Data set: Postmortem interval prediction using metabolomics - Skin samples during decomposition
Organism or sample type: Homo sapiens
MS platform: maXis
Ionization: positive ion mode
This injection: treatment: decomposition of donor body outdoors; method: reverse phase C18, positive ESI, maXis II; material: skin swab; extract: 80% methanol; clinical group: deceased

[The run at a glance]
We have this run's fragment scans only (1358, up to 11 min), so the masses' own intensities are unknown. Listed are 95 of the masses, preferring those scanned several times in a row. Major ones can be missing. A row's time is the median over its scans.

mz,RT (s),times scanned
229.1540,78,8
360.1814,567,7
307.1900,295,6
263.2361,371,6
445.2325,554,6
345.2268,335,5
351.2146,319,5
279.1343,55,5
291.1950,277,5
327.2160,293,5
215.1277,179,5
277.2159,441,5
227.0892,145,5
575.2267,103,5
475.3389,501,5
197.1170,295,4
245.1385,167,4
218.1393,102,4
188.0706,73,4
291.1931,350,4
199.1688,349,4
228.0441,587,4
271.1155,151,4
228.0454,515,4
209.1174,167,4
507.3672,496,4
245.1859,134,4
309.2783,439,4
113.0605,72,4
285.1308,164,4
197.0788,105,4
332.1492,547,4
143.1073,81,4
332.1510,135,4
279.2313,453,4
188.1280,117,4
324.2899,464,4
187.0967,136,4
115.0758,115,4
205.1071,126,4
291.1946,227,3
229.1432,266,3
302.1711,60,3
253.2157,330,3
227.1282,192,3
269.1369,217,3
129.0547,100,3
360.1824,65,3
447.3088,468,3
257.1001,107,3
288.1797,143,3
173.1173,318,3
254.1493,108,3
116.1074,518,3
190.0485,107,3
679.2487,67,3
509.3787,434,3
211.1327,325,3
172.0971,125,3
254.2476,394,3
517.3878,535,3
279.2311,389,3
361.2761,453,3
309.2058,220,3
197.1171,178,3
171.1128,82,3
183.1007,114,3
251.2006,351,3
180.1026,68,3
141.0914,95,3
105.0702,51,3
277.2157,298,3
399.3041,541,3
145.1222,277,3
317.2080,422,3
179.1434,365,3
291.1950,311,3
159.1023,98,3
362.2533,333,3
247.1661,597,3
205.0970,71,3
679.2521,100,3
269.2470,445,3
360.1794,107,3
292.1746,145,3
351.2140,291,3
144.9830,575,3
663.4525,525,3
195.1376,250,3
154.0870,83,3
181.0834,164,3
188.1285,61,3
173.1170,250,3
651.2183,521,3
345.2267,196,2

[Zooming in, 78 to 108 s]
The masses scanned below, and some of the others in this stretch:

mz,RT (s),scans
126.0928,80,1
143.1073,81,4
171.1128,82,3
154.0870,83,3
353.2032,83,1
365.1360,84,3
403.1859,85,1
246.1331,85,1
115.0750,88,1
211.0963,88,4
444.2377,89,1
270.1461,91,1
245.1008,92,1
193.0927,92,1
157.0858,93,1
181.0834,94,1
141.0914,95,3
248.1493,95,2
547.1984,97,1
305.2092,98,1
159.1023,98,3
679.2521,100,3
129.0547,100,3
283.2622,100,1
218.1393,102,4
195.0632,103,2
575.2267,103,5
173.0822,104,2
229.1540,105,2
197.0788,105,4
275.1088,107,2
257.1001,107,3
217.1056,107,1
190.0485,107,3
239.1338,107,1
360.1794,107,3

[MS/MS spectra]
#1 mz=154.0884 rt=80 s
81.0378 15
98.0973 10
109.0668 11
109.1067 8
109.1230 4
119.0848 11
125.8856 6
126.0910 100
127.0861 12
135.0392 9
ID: Precursor loses CH3NO to 109.0668. By mass alone: 98.0973 C6H12N+.

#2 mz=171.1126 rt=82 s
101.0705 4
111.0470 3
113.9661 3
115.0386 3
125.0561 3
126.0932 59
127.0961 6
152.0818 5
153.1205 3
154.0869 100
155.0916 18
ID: C8H14N2O2, seen as [M+H]+; assigned to Levetiracetam, CCC(C(N)=O)N1CCCC1=O. Confidence 0.93. Class: Carboxylic acids and derivatives.
Peaks:
- 126.0932: C7H12NO+ (CH3NO lost)
- 154.0869: C8H12NO2+ (NH3 lost)
Possible structures for C8H14N2O2 [M+H]+ (probability):
- Levetiracetam, CCC(C(N)=O)N1CCCC1=O: 0.93
- none of these: 0.07

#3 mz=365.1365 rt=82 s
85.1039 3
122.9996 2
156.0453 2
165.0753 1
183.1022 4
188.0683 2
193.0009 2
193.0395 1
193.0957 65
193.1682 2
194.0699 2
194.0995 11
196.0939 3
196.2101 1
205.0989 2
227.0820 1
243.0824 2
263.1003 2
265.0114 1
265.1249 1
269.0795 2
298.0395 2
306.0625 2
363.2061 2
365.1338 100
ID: Ion formula probably C20H22NaO5+. A better scan would help confirm this.

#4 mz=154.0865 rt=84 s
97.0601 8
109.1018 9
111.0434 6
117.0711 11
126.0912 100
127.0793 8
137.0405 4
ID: Appears at about the same time as scan 2, and the two masses fit one molecule, C8H14N2O2, as [M+H]+ there and [M+H-NH3]+ here. That would make the ion C8H12NO2+.
Peaks:
- 111.0434: C6H7O2+ (C2H5N lost)
- 126.0912: C7H12NO+ (CO lost)
Possible structures for C8H11NO2 [M+H]+ (probability):
- 4-methyl-2,4,5,6-tetrahydrocyclopenta[c]pyrrole-1,3-diol, CC1CCc2c(O)[nH]c(O)c21: 0.08
- 3-ethenyl-3-methylpiperidine-2,6-dione, C=CC1(C)CCC(=O)NC1=O: 0.03
- none of these: 0.89

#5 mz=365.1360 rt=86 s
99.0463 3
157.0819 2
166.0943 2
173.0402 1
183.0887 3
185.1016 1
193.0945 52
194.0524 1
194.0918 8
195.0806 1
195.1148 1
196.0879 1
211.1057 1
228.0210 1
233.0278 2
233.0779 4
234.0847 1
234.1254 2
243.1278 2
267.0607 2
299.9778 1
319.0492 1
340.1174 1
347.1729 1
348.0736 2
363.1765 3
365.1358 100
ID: Ion formula C20H22NaO5+; adduct and structure open. This ion alone may not settle the call.

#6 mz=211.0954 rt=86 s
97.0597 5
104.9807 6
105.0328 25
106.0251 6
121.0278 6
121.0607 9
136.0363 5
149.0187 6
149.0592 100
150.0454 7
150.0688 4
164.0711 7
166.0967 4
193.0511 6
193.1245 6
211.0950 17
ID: Likely 2-(2-Hydroxyethoxy)ethyl benzoate, O=C(OCCOCCO)c1ccccc1 (C11H14O4, [M+H]+). Confidence 0.77. Class: Benzene and substituted derivatives. A better scan would help confirm this.
Peaks:
- 105.0328: C7H5O+ benzoyl
- 121.0278: C7H5O2+ (C4H10O2 lost)
- 149.0592: C9H9O2+ (C2H6O2 lost)
- 211.0950: C11H15O4+ precursor
Possible structures for C11H14O4 [M+H]+ (probability):
- 2-(2-Hydroxyethoxy)ethyl benzoate, O=C(OCCOCCO)c1ccccc1: 0.77
- none of these: 0.23

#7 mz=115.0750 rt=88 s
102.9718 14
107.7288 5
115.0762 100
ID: Ion formula probably C6H11O2+. May be an in-source fragment.

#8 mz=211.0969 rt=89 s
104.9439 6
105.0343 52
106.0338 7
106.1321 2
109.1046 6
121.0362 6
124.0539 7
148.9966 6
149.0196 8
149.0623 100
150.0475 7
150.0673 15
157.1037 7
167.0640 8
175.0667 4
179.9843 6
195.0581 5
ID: Ion formula C11H15O4+; adduct and structure open. A better scan would help confirm this. Some main peaks are unassigned, so the spectrum may be mixed.

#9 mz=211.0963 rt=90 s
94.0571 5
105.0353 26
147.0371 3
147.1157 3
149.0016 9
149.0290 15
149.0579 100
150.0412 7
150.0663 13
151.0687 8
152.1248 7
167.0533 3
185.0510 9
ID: Ion formula C11H15O4+; adduct and structure open. A better scan would help confirm this. Some main peaks are unassigned, so the spectrum may be mixed.

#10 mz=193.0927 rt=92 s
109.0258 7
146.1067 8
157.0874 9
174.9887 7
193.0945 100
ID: Ion formula probably C8H14N2NaO2+. This ion alone may not settle the call.

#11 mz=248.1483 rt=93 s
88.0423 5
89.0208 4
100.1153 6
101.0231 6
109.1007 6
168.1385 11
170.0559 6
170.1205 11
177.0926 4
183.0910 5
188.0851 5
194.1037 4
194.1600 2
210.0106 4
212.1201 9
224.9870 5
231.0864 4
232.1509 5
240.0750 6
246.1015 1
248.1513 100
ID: Ion formula C11H22NO5+; adduct and structure open. A better scan would help confirm this.

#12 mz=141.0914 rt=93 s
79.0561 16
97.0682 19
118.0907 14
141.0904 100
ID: Ion formula C8H13O2+; adduct and structure open. A better scan would help confirm this.

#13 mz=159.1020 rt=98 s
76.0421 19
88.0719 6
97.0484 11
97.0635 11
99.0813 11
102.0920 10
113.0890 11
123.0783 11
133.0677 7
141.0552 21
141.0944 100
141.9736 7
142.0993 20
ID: Ion formula probably C8H15O3+. A better scan would help confirm this.

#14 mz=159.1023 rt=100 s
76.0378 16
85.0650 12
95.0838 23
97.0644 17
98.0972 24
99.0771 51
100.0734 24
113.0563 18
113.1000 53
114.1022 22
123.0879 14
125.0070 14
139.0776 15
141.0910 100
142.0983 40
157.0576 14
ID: Ion formula probably C8H15O3+.

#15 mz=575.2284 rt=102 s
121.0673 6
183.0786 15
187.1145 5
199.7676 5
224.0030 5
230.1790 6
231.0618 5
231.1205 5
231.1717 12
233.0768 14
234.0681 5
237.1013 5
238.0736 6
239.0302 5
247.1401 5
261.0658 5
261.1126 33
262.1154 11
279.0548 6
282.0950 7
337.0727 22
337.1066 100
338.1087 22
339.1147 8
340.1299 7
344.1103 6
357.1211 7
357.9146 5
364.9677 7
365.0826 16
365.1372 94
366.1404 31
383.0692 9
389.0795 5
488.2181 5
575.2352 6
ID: Ion formula probably C31H36NaO9+. A better scan would help confirm this. Confidence 0.68.
Peaks:
- 231.0618: C11H12NaO4+
- 231.1717: C14H24NaO+
- 233.0768: C11H14NaO4+
- 239.0302: C12H8NaO4+
- 337.0727: C19H13O6+
- 357.1211: C16H21O9+
- 365.0826: C15H18NaO9+

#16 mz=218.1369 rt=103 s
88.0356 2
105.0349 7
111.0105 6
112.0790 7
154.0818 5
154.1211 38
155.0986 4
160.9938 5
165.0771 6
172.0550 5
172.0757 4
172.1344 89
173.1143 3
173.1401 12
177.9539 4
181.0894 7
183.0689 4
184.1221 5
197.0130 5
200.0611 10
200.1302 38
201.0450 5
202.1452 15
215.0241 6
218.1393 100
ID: Ion formula C10H20NO4+; adduct and structure open. Confidence 0.96. Class: Carboxylic acids and derivatives.
Peaks:
- 105.0349: C7H5O+
- 154.1211: C9H16NO+ (CH2O2 + H2O lost)
- 172.1344: C9H18NO2+ (CH2O2 lost)
- 200.1302: C10H18NO3+ (H2O lost)
- 218.1393: C10H20NO4+ precursor

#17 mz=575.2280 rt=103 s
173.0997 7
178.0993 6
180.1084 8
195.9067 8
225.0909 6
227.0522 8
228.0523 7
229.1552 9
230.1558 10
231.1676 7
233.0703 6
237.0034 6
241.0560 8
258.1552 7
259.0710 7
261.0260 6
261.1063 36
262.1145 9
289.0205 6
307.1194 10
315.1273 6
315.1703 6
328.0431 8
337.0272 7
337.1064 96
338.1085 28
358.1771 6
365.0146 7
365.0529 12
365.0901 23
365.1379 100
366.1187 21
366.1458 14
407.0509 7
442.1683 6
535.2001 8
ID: Ion formula probably C31H36NaO9+. A better scan would help confirm this. Confidence 0.62.
Peaks:
- 227.0522: C8H12NaO6+
- 229.1552: C14H22NaO+
- 241.0560: C7H13O9+
- 259.0710: C16H12NaO2+
- 261.0260: C9H9O9+
- 307.1194: C16H19O6+
- 315.1703: C21H24NaO+
- 365.0901: C17H17O9+

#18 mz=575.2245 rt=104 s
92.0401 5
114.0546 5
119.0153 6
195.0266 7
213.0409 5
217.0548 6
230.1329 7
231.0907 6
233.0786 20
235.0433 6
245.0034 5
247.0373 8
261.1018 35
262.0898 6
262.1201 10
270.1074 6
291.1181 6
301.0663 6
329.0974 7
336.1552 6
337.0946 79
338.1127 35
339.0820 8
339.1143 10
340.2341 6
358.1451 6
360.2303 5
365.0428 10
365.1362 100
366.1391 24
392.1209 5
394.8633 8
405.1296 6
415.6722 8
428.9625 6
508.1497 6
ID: Ion C31H36NaO9+, likely [M+Na]+ of C31H36O9; structure open. A better scan would help confirm this. Confidence 0.71.
Peaks:
- 195.0266: C7H8NaO5+
- 213.0409: C9H9O6+
- 217.0548: C5H13O9+
- 245.0034: C10H6NaO6+
- 329.0974: C16H18NaO6+
- 337.0946: C16H17O8+
- 339.0820: C17H16NaO6+

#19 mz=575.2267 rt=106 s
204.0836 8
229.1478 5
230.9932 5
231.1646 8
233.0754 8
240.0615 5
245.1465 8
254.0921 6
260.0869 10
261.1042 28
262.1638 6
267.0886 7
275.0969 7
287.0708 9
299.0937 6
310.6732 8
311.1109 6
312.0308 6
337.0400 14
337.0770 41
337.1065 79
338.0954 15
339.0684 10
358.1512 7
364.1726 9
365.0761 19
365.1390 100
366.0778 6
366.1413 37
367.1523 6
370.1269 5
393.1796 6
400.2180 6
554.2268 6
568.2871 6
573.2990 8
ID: Ion C31H36NaO9+, likely [M+Na]+ of C31H36O9; structure open. A better scan would help confirm this. Confidence 0.72.
Peaks:
- 267.0886: C13H15O6+
- 299.0937: C17H15O5+
- 393.1796: C26H26NaO2+

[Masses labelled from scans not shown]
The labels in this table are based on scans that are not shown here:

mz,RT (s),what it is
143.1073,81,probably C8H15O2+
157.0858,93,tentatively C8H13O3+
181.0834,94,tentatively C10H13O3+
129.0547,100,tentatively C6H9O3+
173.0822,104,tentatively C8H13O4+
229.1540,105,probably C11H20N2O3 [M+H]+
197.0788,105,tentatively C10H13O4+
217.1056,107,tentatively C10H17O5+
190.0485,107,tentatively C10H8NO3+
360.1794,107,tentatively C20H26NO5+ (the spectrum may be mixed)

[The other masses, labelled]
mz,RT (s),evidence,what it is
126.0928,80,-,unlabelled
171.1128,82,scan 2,"Levetiracetam, C8H14N2O2 [M+H]+"
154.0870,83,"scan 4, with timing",probably [M+H-NH3]+ of the molecule that gives 171.1128 (Levetiracetam)
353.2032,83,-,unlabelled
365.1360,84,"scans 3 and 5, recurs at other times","tentatively C20H22NaO5+ (perhaps background, or a peak's tail)"
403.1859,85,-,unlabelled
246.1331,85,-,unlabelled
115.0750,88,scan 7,tentatively C6H11O2+
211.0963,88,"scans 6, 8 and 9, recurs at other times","likely 2-(2-Hydroxyethoxy)ethyl benzoate, C11H14O4 [M+H]+, usually a lab contaminant (perhaps background, or a peak's tail)"
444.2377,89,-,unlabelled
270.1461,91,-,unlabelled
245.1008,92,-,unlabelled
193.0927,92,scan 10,tentatively C8H14N2NaO2+
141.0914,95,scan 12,probably C8H13O2+
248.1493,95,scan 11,probably C11H22NO5+
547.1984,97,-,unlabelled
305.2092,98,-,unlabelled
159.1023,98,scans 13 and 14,tentatively C8H15O3+
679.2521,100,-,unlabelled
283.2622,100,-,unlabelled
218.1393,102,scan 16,C10H20NO4+
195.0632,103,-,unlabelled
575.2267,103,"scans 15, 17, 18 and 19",probably C31H36O9 [M+Na]+
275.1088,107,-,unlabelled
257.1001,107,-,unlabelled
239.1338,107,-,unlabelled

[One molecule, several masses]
- At 82 s, 2 masses probably come from one molecule, Levetiracetam (C8H14N2O2): 171.1128 [M+H]+ and 154.0870 [M+H-NH3]+.